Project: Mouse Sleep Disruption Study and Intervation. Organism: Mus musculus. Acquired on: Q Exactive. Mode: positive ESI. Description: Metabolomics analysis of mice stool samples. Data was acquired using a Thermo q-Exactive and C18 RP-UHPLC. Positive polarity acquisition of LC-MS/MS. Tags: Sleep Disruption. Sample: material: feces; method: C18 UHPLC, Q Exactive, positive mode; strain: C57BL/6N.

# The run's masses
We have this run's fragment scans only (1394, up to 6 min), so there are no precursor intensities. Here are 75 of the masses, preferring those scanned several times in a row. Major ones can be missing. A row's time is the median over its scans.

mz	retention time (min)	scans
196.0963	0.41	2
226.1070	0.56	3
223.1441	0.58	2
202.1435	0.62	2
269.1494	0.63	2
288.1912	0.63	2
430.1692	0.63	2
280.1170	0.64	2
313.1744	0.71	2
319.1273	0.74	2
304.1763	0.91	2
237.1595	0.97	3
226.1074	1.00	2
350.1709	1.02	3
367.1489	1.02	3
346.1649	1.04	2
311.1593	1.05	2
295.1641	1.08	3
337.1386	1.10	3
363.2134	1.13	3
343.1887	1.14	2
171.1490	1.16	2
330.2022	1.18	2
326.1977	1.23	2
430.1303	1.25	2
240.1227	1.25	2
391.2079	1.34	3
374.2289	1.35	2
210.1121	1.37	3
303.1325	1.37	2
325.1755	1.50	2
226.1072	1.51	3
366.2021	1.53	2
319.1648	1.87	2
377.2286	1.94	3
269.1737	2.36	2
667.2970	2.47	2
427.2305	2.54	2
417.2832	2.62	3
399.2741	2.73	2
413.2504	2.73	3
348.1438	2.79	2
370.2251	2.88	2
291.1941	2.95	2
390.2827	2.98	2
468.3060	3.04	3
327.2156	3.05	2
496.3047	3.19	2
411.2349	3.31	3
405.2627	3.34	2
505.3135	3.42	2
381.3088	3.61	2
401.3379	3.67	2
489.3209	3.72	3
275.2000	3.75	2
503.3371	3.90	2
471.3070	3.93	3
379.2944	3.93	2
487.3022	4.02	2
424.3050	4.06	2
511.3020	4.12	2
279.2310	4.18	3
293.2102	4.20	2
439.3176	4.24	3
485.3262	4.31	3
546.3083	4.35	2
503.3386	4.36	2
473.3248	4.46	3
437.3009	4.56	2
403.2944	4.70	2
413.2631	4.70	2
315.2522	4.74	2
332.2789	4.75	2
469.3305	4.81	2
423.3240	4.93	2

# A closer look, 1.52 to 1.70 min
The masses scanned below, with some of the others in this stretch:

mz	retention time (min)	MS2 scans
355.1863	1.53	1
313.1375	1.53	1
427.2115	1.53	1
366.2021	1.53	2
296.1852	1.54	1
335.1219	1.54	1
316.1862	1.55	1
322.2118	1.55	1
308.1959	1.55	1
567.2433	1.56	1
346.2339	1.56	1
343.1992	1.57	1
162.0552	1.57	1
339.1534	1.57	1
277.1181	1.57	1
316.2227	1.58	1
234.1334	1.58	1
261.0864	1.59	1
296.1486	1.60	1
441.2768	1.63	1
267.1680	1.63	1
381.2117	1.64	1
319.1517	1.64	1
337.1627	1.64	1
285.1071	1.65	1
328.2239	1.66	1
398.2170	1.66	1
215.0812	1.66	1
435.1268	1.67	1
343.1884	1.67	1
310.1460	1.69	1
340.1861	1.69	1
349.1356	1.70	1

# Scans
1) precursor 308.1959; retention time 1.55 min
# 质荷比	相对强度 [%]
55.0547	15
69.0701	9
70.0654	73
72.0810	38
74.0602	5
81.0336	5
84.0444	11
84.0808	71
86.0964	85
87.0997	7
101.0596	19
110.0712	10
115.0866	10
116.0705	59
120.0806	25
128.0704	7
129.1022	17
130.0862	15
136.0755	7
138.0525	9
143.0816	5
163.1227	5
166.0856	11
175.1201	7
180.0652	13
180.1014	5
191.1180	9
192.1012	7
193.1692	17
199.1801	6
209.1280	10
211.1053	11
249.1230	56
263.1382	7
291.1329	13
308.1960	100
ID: Ion formula probably C16H26N3O3+.
Peaks: 308.1960 = C16H26N3O3+ precursor; 263.1382 = C14H19N2O3+ (loss of C2H7N); 249.1230 = C13H17N2O3+ (loss of C3H9N); 209.1280 = C11H17N2O2+ (loss of C5H9NO); 199.1801 = C11H23N2O+ (loss of C5H3NO2); 193.1692 = C12H21N2+ (loss of C4H5NO3); 192.1012 = C11H14NO2+ (loss of C5H12N2O); 191.1180 = C11H15N2O+ (loss of C5H11NO2); 180.1014 = C10H14NO2+ (loss of C6H12N2O); 180.0652 = C9H10NO3+ (loss of C7H16N2); 166.0856 = C9H12NO2+ (loss of C7H14N2O); 163.1227 = C10H15N2+ (loss of C6H11NO3); 143.0816 = C6H11N2O2+ (loss of C10H15NO); 136.0755 = C8H10NO+ (loss of C8H16N2O2); 129.1022 = C6H13N2O+ (loss of C10H13NO2); 128.0704 = C6H10NO2+ (loss of C10H16N2O); 120.0806 = C8H10N+ (loss of C8H16N2O3); 116.0705 = C5H10NO2+ (loss of C11H16N2O); 115.0866 = C5H11N2O+ (loss of C11H15NO2); 110.0712 = C5H8N3+ (loss of C11H18O3); 101.0596 = C5H9O2+; 86.0964 = C5H12N+; 84.0808 = C5H10N+; 84.0444 = C4H6NO+; 81.0336 = C5H5O+; 74.0602 = C3H8NO+; 72.0810 = C4H10N+; 70.0654 = C4H8N+; 69.0701 = C5H9+; 55.0547 = C4H7+

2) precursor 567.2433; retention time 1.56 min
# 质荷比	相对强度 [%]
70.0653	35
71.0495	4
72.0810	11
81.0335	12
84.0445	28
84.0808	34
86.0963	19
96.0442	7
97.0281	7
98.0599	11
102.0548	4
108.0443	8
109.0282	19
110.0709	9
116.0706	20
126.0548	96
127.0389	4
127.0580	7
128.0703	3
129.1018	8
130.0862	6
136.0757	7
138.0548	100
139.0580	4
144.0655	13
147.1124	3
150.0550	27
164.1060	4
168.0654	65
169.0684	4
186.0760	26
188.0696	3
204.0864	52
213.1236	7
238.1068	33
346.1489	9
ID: Ion C23H39N2O14+, likely [M+H]+ of C23H38N2O14; structure open. Likely class: Organooxygen compounds.
Possible structures for C23H38N2O14 [M+H]+ (probability): CCCC(=O)OCC1OC(O)C(NC(C)=O)C(OC(C)C(=O)O)C1OC1OC(CO)C(O)C(O)C1NC(C)=O (in silico) 15%; something else 85%
Peaks: 346.1489 = C15H24NO8+; 238.1068 = C12H16NO4+; 213.1236 = C10H17N2O3+; 204.0864 = C8H14NO5+; 186.0760 = C8H12NO4+; 168.0654 = C8H10NO3+; 150.0550 = C8H8NO2+; 144.0655 = C6H10NO3+; 138.0548 = C7H8NO2+; 136.0757 = C8H10NO+; 129.1018 = C6H13N2O+; 126.0548 = C6H8NO2+; 116.0706 = C5H10NO2+; 109.0282 = C6H5O2+; 108.0443 = C6H6NO+; 98.0599 = C5H8NO+; 97.0281 = C5H5O2+; 96.0442 = C5H6NO+; 86.0963 = C5H12N+; 84.0808 = C5H10N+; 84.0445 = C4H6NO+; 81.0335 = C5H5O+; 72.0810 = C4H10N+; 71.0495 = C4H7O+; 70.0653 = C4H8N+

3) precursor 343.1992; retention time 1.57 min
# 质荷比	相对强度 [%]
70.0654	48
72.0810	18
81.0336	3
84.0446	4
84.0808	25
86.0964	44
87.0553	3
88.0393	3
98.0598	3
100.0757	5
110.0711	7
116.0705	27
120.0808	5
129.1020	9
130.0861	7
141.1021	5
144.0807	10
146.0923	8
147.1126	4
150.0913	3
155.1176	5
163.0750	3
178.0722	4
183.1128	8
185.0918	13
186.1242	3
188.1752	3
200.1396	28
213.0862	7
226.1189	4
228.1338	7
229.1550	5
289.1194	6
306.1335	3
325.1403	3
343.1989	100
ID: Ion C15H27N4O5+, likely [M+H]+ of C15H26N4O5; structure open. Likely class: Carboxylic acids and derivatives.
Possible structures for C15H26N4O5 [M+H]+ (probability): Asn-Ile-Pro, CCC(C)C(NC(=O)C(N)CC(N)=O)C(=O)N1CCCC1C(=O)O 11%; Asn-Leu-Pro, CC(C)CC(NC(=O)C(N)CC(N)=O)C(=O)N1CCCC1C(=O)O 6%; something else 83%
Peaks: 343.1989 = C15H27N4O5+ precursor; 229.1550 = C11H21N2O3+ (loss of C4H6N2O2); 228.1338 = C10H18N3O3+ (loss of C5H9NO2); 226.1189 = C10H16N3O3+ (loss of C5H11NO2); 213.0862 = C9H13N2O4+ (loss of C6H14N2O); 200.1396 = C9H18N3O2+ (loss of C6H9NO3); 188.1752 = C9H22N3O+ (loss of C6H5NO4); 186.1242 = C8H16N3O2+ (loss of C7H11NO3); 185.0918 = C8H13N2O3+ (loss of C7H14N2O2); 183.1128 = C9H15N2O2+ (loss of C6H12N2O3); 163.0750 = C10H11O2+ (loss of C5H16N4O3); 155.1176 = C8H15N2O+ (loss of C7H12N2O4); 150.0913 = C9H12NO+ (loss of C6H15N3O4); 147.1126 = C6H15N2O2+ (loss of C9H12N2O3); 146.0923 = C5H12N3O2+ (loss of C10H15NO3); 144.0807 = C10H10N+; 141.1021 = C7H13N2O+; 129.1020 = C6H13N2O+; 120.0808 = C8H10N+; 116.0705 = C5H10NO2+; 110.0711 = C5H8N3+; 100.0757 = C5H10NO+; 98.0598 = C5H8NO+; 88.0393 = C3H6NO2+; 87.0553 = C3H7N2O+; 86.0964 = C5H12N+; 84.0808 = C5H10N+; 84.0446 = C4H6NO+; 81.0336 = C5H5O+; 72.0810 = C4H10N+; 70.0654 = C4H8N+

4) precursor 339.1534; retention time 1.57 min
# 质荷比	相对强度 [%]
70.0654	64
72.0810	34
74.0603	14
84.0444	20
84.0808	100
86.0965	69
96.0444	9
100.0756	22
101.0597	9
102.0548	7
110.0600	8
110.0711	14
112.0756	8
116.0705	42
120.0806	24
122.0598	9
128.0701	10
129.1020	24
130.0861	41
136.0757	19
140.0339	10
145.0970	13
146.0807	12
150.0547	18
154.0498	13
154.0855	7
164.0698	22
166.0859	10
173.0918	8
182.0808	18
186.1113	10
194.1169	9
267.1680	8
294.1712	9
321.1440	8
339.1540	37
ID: Neutral losses: C8H13NO5 to 136.0757. Tentative formulas, best first: C16H23N2O6+, score 0.53. If right, neutral C16H22N2O6, [M+H]+. Under C16H23N2O6+: fragment formulas: 321.1440 C16H21N2O5+, 194.1169 C11H16NO2+, 186.1113 C9H16NO3+, 182.0808 C9H12NO3+, 173.0918 C7H13N2O3+, 166.0859 C9H12NO2+, 164.0698 C9H10NO2+, 154.0855 C8H12NO2+, 154.0498 C7H8NO3+, 150.0547 C8H8NO2+, 146.0807 C6H12NO3+, 145.0970 C6H13N2O2+, 140.0339 C6H6NO3+, 136.0757 C8H10NO+, 129.1020 C6H13N2O+, 128.0701 C6H10NO2+, 122.0598 C7H8NO+, 120.0806 C8H10N+, 116.0705 C5H10NO2+, 112.0756 C6H10NO+, 110.0600 C6H8NO+, 102.0548 C4H8NO2+, 101.0597 C5H9O2+, 100.0756 C5H10NO+, 96.0444 C5H6NO+, 86.0965 C5H12N+, 84.0808 C5H10N+, 84.0444 C4H6NO+, 74.0603 C3H8NO+, 72.0810 C4H10N+, 70.0654 C4H8N+. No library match.

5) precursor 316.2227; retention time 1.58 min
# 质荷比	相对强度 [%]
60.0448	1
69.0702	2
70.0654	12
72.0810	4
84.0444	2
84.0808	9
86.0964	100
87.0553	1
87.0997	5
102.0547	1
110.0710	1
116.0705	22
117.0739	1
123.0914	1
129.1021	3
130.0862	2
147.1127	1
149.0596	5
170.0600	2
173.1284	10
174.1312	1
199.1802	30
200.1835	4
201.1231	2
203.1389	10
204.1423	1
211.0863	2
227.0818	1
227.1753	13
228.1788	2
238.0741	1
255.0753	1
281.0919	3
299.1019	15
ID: Ion C15H30N3O4+, likely [M+H]+ of C15H29N3O4; structure open.
Peaks: 227.1753 = C12H23N2O2+ (loss of C3H7NO2); 203.1389 = C9H19N2O3+ (loss of C6H11NO); 199.1802 = C11H23N2O+ (loss of C4H7NO3); 173.1284 = C8H17N2O2+ (loss of C7H13NO2); 149.0596 = C9H9O2+; 116.0705 = C5H10NO2+; 86.0964 = C5H12N+; 84.0808 = C5H10N+; 72.0810 = C4H10N+; 70.0654 = C4H8N+

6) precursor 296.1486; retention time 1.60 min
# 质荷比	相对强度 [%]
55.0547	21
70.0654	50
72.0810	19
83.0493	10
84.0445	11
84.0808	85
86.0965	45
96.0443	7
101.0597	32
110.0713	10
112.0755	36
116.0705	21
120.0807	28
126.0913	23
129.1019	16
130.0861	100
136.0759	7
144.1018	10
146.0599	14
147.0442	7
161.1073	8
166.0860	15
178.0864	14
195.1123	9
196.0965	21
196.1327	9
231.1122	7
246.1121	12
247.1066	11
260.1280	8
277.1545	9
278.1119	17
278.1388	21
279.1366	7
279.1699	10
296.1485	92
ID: Composition C15H22NO5+; not identified further.
Peaks: 296.1485 = C15H22NO5+ precursor; 278.1388 = C15H20NO4+ (loss of H2O); 260.1280 = C15H18NO3+ (loss of 2 H2O); 246.1121 = C14H16NO3+; 196.1327 = C11H18NO2+ (loss of C4H4O3); 196.0965 = C10H14NO3+ (loss of C5H8O2); 178.0864 = C10H12NO2+ (loss of C5H10O3); 166.0860 = C9H12NO2+ (loss of C6H10O3); 147.0442 = C9H7O2+ (loss of C6H15NO3); 146.0599 = C9H8NO+ (loss of C6H14O4); 144.1018 = C7H14NO2+ (loss of C8H8O3); 136.0759 = C8H10NO+ (loss of C7H12O4); 126.0913 = C7H12NO+ (loss of C8H10O4); 120.0807 = C8H10N+ (loss of C7H12O5); 116.0705 = C5H10NO2+ (loss of C10H12O3); 112.0755 = C6H10NO+ (loss of C9H12O4); 101.0597 = C5H9O2+ (loss of C10H13NO3); 96.0443 = C5H6NO+; 86.0965 = C5H12N+; 84.0808 = C5H10N+; 84.0445 = C4H6NO+; 83.0493 = C5H7O+; 72.0810 = C4H10N+; 70.0654 = C4H8N+; 55.0547 = C4H7+

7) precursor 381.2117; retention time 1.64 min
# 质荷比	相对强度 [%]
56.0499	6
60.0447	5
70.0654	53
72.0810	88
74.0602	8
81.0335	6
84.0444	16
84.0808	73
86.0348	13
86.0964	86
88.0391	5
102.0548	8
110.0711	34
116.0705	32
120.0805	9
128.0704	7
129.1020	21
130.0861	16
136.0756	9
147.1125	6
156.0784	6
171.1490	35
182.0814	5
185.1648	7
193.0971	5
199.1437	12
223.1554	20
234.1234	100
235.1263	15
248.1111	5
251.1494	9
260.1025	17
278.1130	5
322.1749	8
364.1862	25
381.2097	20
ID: Ion C16H30N4NaO5+, likely [M+Na]+ of C16H30N4O5; structure open. Another ion of the same compound would help confirm this.
Peaks: 381.2097 = C16H30N4NaO5+ precursor; 364.1862 = C16H27N3NaO5+ (loss of NH3); 251.1494 = C12H19N4O2+; 223.1554 = C11H19N4O+ (loss of C5H11NaO4); 199.1437 = C10H19N2O2+ (loss of C6H11N2NaO3); 193.0971 = C10H13N2O2+; 185.1648 = C10H21N2O+ (loss of C6H9N2NaO4); 182.0814 = C9H12NO3+ (loss of C7H18N3NaO2); 171.1490 = C9H19N2O+; 156.0784 = C9H11NNa+; 147.1125 = C6H15N2O2+; 136.0756 = C8H10NO+; 129.1020 = C6H13N2O+; 128.0704 = C6H10NO2+; 120.0805 = C8H10N+; 116.0705 = C5H10NO2+; 110.0711 = C5H8N3+; 102.0548 = C4H8NO2+; 88.0391 = C3H6NO2+; 86.0964 = C5H12N+; 84.0808 = C5H10N+; 84.0444 = C4H6NO+; 81.0335 = C5H5O+; 74.0602 = C3H8NO+; 72.0810 = C4H10N+; 70.0654 = C4H8N+; 60.0447 = C2H6NO+; 56.0499 = C3H6N+

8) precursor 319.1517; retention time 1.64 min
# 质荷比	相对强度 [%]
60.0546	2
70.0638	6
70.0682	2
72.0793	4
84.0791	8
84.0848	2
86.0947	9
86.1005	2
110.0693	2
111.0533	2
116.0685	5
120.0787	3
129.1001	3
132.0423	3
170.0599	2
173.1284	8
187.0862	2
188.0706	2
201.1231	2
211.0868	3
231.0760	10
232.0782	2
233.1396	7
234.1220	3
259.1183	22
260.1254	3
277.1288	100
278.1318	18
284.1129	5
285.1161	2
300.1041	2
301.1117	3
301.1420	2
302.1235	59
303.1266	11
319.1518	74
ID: Ion formula probably C14H19N6O3+. This scan alone may not settle the call.
Peaks: 319.1518 = C14H19N6O3+ precursor; 302.1235 = C14H16N5O3+ (loss of NH3); 284.1129 = C14H14N5O2+ (loss of H2O + NH3); 277.1288 = C13H17N4O3+ (loss of CH2N2); 259.1183 = C13H15N4O2+ (loss of CH4N2O); 233.1396 = C12H17N4O+ (loss of C2H2N2O2); 231.0760 = C12H11N2O3+ (loss of C2H8N4)

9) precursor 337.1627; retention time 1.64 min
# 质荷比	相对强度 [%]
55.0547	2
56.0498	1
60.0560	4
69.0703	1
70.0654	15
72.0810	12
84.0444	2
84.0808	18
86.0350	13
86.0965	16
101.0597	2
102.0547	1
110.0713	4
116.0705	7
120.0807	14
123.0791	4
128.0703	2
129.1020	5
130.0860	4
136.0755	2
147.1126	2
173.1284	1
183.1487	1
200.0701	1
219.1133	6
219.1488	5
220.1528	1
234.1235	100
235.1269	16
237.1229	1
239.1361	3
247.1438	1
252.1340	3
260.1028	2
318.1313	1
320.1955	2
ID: Reads as metal adduct ion.

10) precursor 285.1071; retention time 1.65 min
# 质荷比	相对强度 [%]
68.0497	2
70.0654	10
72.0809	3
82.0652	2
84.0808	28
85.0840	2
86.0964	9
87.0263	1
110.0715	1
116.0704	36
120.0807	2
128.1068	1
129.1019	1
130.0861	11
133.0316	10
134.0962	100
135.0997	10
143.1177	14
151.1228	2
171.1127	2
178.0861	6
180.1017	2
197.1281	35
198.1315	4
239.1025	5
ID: Tentative formulas, best first: C12H17N2O6+, score 0.83. If right, neutral C12H16N2O6, [M+H]+. Under C12H17N2O6+: assigned ions: 239.1025 C11H15N2O4+, 197.1281 C10H17N2O2+, 178.0861 C10H12NO2+, 134.0962 C9H12N+, 116.0704 C5H10NO2+, 86.0964 C5H12N+, 84.0808 C5H10N+, 70.0654 C4H8N+. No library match.

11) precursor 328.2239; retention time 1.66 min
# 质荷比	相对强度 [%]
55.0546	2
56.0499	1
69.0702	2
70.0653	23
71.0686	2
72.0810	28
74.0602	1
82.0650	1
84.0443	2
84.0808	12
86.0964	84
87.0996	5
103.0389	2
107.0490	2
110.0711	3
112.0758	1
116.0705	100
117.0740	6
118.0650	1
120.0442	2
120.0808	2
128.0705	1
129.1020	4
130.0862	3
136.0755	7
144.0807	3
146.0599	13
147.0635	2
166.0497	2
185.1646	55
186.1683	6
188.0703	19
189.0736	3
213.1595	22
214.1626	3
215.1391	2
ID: Ion C16H30N3O4+, likely [M+H]+ of C16H29N3O4; structure open. Likely class: Carboxylic acids and derivatives.
Possible structures for C16H29N3O4 [M+H]+ (probability): Ile-Val-Pro, CCC(C)C(N)C(=O)NC(C(=O)N1CCCC1C(=O)O)C(C)C 10%; Val-Ile-Pro, CCC(C)C(NC(=O)C(N)C(C)C)C(=O)N1CCCC1C(=O)O 8%; Leu-Val-Pro, CC(C)CC(N)C(=O)NC(C(=O)N1CCCC1C(=O)O)C(C)C 6%; Val-Leu-Pro, CC(C)CC(NC(=O)C(N)C(C)C)C(=O)N1CCCC1C(=O)O 4%; something else 72%
Peaks: 213.1595 = C11H21N2O2+ (loss of C5H9NO2); 185.1646 = C10H21N2O+ (loss of C6H9NO3); 146.0599 = C9H8NO+; 136.0755 = C8H10NO+ (loss of C8H20N2O3); 116.0705 = C5H10NO2+; 86.0964 = C5H12N+; 84.0808 = C5H10N+; 72.0810 = C4H10N+; 70.0653 = C4H8N+

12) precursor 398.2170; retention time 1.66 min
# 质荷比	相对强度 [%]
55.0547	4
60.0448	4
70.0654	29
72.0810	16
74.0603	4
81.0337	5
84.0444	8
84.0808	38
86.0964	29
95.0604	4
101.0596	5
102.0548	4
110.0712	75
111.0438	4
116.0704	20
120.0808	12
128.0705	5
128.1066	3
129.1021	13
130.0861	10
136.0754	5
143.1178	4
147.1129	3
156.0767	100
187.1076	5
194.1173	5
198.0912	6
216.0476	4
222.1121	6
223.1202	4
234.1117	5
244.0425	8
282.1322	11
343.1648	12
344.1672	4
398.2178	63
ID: Low-mass fragments fit 120.0808 C8H10N+, 116.0704 C5H10NO2+, 86.0964 C5H12N+, 84.0808 C5H10N+, 84.0444 C4H6NO+, 81.0337 C5H5O+, 72.0810 C4H10N+, 70.0654 C4H8N+. Possible markers: 86.0964 (leucine or isoleucine immonium), 84.0808 (lysine or pipecolate immonium), 70.0654 (proline immonium). Formula: undetermined. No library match.

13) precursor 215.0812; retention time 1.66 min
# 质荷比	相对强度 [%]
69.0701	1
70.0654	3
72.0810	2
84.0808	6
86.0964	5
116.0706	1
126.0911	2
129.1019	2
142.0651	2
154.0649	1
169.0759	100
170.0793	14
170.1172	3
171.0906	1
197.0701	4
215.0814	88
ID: Composition C12H11N2O2+; not identified further.
Peaks: 215.0814 = C12H11N2O2+ precursor; 169.0759 = C11H9N2+ (loss of CH2O2)

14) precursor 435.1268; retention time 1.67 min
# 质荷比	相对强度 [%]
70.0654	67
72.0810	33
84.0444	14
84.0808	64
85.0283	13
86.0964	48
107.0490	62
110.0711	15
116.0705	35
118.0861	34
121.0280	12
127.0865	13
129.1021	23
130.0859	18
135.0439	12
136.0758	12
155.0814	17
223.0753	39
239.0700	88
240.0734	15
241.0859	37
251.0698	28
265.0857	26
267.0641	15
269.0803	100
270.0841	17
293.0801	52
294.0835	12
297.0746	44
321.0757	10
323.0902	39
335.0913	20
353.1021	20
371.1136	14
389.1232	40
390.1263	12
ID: Neutral losses: CH2O2 to 389.1232. Low-mass fragments fit 136.0758 C8H10NO+, 118.0861 C5H12NO2+, 116.0705 C5H10NO2+, 86.0964 C5H12N+, 85.0283 C4H5O2+, 84.0808 C5H10N+, 84.0444 C4H6NO+, 72.0810 C4H10N+, 70.0654 C4H8N+. Possible markers: 86.0964 (leucine or isoleucine immonium), 84.0808 (lysine or pipecolate immonium), 70.0654 (proline immonium). Formula: undetermined. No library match.

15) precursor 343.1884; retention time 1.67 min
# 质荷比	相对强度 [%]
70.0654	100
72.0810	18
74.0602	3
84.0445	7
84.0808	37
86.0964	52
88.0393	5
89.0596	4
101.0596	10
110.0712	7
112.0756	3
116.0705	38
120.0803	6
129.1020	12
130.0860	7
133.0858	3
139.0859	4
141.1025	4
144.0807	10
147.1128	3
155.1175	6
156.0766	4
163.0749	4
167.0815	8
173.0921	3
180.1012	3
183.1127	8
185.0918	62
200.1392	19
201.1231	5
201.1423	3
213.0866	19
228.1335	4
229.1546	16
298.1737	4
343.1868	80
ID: Ion formula probably C17H23N6O2+. This spectrum alone may not be enough to confirm it.
Possible structures for C17H22N6O2 [M+H]+ (probability): NC(N)=NCCCC1NC(=O)C(Cc2c[nH]c3ccccc23)NC1=O 22%; something else 78%
Peaks: 343.1868 = C17H23N6O2+ precursor; 200.1392 = C9H18N3O2+ (loss of C8H5N3); 183.1127 = C9H15N2O2+ (loss of C8H8N4); 167.0815 = C8H11N2O2+ (loss of C9H12N4); 156.0766 = C6H10N3O2+ (loss of C11H13N3); 155.1175 = C8H15N2O+ (loss of C9H8N4O); 144.0807 = C10H10N+ (loss of C7H13N5O2); 129.1020 = C6H13N2O+; 120.0803 = C8H10N+; 116.0705 = C5H10NO2+; 110.0712 = C5H8N3+; 101.0596 = C5H9O2+; 88.0393 = C3H6NO2+; 86.0964 = C5H12N+; 84.0808 = C5H10N+; 84.0445 = C4H6NO+; 72.0810 = C4H10N+; 70.0654 = C4H8N+

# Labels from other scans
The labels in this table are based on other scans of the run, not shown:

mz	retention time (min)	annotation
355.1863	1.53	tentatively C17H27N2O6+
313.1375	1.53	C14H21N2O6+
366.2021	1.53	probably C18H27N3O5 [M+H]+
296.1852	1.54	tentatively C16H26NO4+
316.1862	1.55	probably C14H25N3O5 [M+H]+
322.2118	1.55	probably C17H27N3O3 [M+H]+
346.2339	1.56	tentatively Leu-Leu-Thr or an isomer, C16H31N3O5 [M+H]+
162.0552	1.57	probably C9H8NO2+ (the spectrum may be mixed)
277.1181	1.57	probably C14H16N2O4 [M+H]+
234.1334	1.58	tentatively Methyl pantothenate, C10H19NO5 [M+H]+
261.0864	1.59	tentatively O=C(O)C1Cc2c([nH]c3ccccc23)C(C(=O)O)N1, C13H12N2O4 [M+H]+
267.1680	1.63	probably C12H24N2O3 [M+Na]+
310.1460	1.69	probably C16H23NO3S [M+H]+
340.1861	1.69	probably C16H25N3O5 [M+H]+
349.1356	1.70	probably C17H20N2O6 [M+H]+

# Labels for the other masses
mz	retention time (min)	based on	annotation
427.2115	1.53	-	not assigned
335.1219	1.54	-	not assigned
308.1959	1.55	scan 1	tentatively C16H26N3O3+
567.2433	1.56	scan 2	probably C23H38N2O14 [M+H]+
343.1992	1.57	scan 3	probably C15H26N4O5 [M+H]+
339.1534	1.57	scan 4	not assigned
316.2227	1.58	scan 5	probably C15H29N3O4 [M+H]+
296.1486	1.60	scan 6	C15H22NO5+
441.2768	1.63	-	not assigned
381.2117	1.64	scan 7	probably C16H30N4O5 [M+Na]+
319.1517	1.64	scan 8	tentatively C14H19N6O3+
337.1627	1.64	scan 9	probably a metal adduct ion
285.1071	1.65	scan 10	not assigned
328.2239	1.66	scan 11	probably C16H29N3O4 [M+H]+
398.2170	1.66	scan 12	not assigned
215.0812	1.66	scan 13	C12H11N2O2+
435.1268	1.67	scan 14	not assigned
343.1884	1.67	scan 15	tentatively C17H23N6O2+